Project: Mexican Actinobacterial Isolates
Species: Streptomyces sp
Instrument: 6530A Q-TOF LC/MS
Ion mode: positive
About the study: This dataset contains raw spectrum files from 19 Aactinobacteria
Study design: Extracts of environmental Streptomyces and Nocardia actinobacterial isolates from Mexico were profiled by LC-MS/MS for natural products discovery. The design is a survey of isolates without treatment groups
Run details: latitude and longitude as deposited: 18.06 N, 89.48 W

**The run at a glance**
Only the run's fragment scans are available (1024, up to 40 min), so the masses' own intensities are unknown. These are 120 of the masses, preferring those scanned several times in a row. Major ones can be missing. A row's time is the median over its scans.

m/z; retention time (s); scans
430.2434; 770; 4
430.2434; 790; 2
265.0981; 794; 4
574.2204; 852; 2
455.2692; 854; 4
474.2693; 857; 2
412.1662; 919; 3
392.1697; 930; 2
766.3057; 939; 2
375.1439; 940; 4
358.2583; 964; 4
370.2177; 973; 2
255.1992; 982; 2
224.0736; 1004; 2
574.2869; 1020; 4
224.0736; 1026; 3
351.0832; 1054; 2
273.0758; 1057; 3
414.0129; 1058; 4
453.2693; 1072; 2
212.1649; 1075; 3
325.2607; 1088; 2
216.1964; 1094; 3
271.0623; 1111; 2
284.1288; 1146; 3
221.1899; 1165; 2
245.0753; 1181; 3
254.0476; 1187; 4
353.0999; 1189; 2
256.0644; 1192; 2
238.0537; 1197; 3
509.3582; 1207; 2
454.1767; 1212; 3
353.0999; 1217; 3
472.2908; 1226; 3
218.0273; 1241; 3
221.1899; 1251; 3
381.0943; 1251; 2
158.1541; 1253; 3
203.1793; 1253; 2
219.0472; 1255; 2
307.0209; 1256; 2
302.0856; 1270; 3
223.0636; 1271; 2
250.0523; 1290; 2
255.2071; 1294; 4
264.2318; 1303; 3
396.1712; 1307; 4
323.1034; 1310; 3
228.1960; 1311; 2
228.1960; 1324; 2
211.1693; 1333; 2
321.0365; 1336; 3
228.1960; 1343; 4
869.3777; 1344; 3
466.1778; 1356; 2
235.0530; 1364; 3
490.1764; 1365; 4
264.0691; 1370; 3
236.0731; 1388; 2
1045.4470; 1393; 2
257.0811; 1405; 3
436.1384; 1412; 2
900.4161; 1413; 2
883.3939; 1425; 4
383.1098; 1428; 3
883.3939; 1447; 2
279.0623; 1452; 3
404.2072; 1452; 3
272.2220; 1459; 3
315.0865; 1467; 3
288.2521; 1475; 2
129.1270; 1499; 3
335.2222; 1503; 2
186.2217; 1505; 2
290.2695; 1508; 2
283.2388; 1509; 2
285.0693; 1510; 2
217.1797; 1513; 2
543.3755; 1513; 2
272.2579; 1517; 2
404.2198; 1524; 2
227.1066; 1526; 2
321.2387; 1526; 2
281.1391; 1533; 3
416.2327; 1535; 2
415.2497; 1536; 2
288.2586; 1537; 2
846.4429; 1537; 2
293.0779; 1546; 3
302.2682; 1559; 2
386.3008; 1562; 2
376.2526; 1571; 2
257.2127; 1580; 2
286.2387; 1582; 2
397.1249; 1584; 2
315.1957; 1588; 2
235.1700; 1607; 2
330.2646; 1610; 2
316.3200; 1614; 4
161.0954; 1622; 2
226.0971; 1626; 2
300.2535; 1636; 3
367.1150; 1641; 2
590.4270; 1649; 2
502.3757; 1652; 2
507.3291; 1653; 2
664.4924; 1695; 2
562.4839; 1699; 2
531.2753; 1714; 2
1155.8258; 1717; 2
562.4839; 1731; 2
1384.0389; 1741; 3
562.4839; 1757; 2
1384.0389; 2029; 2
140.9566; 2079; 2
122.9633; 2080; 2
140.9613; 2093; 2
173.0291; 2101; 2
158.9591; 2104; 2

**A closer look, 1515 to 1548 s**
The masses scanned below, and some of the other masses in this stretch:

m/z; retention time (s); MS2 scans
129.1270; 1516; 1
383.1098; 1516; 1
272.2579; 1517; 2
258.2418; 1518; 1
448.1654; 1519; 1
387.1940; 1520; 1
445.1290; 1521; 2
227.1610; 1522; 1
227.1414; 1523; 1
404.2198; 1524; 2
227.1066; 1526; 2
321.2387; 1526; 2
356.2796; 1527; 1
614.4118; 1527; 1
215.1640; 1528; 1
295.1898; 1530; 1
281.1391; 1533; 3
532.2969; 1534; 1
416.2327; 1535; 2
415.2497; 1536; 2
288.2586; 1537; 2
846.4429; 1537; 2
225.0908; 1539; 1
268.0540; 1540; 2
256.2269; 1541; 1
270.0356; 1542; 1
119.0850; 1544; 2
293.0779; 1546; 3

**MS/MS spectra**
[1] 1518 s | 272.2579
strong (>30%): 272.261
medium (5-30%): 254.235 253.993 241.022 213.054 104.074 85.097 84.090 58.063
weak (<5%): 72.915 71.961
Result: Best ion formula, uncertain: C16H34NO2+.

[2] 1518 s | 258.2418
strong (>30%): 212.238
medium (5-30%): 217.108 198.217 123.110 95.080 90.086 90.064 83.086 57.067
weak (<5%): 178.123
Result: Losses from the precursor: CH2O2 to 212.238. Fragments with one fitting formula: 83.086 C6H11+. Ranked ion formulas (unconfirmed): C15H32NO2+ 0.28.

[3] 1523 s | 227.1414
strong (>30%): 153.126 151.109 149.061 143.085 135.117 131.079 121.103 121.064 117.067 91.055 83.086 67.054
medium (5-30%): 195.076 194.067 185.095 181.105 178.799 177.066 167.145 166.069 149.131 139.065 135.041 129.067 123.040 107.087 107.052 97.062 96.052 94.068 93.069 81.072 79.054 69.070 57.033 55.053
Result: Losses from the precursor: C3H6 to 185.095. Fragments with one fitting formula: 107.087 C8H11+, 83.086 C6H11+, 69.070 C5H9+, 57.033 C3H5O+, 55.053 C4H7+.

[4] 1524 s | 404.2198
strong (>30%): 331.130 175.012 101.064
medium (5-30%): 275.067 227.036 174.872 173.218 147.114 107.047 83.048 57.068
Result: Best ion formula, uncertain: C21H30N3O5+.
Annotated peaks: 83.048 = C5H7O+ | 107.047 = C2H7N2O3+ | 147.114 = C6H15N2O2+ | 275.067 = C13H11N2O5+ | 331.130 = C17H19N2O5+ (C4H11N lost)

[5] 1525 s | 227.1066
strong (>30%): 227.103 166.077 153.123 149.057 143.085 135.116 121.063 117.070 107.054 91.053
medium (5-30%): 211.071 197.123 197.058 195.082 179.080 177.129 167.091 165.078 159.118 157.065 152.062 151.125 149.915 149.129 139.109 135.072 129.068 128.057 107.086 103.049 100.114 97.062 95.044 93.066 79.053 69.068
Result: Best ion formula, uncertain: C15H15O2+.

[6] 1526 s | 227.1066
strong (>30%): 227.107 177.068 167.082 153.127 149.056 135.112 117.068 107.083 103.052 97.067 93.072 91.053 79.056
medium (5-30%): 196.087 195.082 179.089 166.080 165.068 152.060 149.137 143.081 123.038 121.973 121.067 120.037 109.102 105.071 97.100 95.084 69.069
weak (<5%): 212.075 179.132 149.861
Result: Ranked ion formulas (unconfirmed): C15H15O2+ 0.78. If C15H15O2+: fragments: 195.082 C14H11O+, 177.068 C14H9+, 165.068 C13H9+, 117.068 C9H9+, 105.071 C8H9+, 95.084 C7H11+, 93.072 C7H9+, 91.053 C7H7+, 79.056 C6H7+, 69.069 C5H9+.

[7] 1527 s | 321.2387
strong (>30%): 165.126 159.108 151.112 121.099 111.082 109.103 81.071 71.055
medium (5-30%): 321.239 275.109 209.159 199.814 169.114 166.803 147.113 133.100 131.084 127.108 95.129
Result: Best ion formula, uncertain: C20H33O3+. A better scan would help confirm this. Much of the strong signal is not assigned to this ion.

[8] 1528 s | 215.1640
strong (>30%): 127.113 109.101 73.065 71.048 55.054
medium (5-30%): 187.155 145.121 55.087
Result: Ion formula C12H23O3+; adduct and structure open.
Annotated peaks: 55.054 = C4H7+ | 71.048 = C4H7O+ | 73.065 = C4H9O+ | 109.101 = C8H13+ | 127.113 = C8H15O+ (C4H8O2 lost) | 145.121 = C8H17O2+ (C4H6O lost)

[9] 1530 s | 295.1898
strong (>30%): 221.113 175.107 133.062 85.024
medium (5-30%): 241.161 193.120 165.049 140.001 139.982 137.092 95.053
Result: Likely formula C17H26O4 ([M+H]+, ion C17H27O4+). Much of the strong signal is not assigned to this ion.

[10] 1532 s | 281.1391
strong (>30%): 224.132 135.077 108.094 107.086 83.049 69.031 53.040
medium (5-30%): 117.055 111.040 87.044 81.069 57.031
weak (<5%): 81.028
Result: Best ion formula, uncertain: C15H21O5+.
Annotated peaks: 53.040 = C4H5+ | 81.069 = C6H9+ | 83.049 = C5H7O+ | 87.044 = C4H7O2+ | 107.086 = C8H11+ | 117.055 = C5H9O3+

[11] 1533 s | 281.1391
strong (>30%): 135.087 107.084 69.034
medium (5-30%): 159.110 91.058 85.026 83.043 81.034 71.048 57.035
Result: Best ion formula, uncertain: C15H21O5+. A better scan would help confirm this.
Annotated peaks: 57.035 = C3H5O+ | 69.034 = C4H5O+ | 71.048 = C4H7O+ | 81.034 = C5H5O+ | 107.084 = C8H11+

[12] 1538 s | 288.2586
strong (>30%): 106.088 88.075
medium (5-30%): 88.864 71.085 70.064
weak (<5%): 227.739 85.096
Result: Fragments with one fitting formula: 88.075 C4H10NO+, 71.085 C5H11+, 70.064 C4H8N+.

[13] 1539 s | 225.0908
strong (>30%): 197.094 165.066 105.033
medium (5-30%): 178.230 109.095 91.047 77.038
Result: Ion formula C15H13O2+; adduct and structure open.
Candidates for C15H14O3 [M+H-H2O]+, with the chance of each: methyl 2-hydroxy-2,2-diphenylacetate, COC(=O)C(O)(c1ccccc1)c1ccccc1, p=0.49 | other, p=0.51
Annotated peaks: 77.038 = C6H5+ | 105.033 = C7H5O+ | 197.094 = C14H13O+ (CO lost)

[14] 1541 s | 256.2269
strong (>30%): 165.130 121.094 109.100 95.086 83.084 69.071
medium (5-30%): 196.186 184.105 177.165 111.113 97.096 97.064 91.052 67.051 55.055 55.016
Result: Best ion formula, uncertain: C15H30NO2+.
Annotated peaks: 55.055 = C4H7+ | 69.071 = C5H9+ | 83.084 = C6H11+ | 95.086 = C7H11+ | 97.064 = C6H9O+ | 109.100 = C8H13+ | 177.165 = C13H21+

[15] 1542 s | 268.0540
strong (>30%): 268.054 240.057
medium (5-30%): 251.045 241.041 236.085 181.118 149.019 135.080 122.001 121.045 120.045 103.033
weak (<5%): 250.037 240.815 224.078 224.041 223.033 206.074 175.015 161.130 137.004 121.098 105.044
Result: Losses from the precursor: HCN to 241.041, CO to 240.057.

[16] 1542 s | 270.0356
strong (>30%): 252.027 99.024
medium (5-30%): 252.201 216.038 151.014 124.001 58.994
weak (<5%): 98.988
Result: Losses from the precursor: H2O to 252.027.

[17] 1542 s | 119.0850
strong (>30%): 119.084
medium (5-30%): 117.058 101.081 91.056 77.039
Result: Best ion formula, uncertain: C9H11+.

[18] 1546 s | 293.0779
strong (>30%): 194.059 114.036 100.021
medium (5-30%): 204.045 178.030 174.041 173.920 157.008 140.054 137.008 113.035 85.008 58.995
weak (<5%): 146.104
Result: Best ion formula, uncertain: C14H17N2OS2+.
Annotated peaks: 58.995 = C2H3S+ | 100.021 = C4H6NS+ | 114.036 = C5H8NS+ | 137.008 = C4H9OS2+ | 140.054 = C7H10NS+ | 174.041 = C7H12NS2+ | 178.030 = C9H8NOS+ | 204.045 = C11H10NOS+ (C3H7NS lost)

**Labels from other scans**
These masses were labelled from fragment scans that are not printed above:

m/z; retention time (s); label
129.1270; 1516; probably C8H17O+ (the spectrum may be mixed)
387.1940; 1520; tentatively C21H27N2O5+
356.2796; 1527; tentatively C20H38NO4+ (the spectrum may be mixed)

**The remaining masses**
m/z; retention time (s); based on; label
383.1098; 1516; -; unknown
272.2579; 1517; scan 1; tentatively C16H34NO2+
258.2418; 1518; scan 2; unknown
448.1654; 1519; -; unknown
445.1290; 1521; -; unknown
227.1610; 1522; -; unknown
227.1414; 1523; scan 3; unknown
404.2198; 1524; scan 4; tentatively C21H30N3O5+
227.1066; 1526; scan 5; tentatively C15H15O2+
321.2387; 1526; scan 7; tentatively C20H33O3+ (the spectrum may be mixed)
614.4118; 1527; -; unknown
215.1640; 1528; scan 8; C12H23O3+
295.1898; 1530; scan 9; probably C17H26O4 [M+H]+ (the spectrum may be mixed)
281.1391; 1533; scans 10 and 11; tentatively C15H21O5+
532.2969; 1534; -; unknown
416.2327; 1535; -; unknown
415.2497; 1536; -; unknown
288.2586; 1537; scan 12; unknown
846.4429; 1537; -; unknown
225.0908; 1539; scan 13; C15H13O2+
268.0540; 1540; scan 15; unknown
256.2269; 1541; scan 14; tentatively C15H30NO2+
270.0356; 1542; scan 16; unknown
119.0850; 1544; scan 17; tentatively C9H11+
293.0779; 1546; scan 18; tentatively C14H17N2OS2+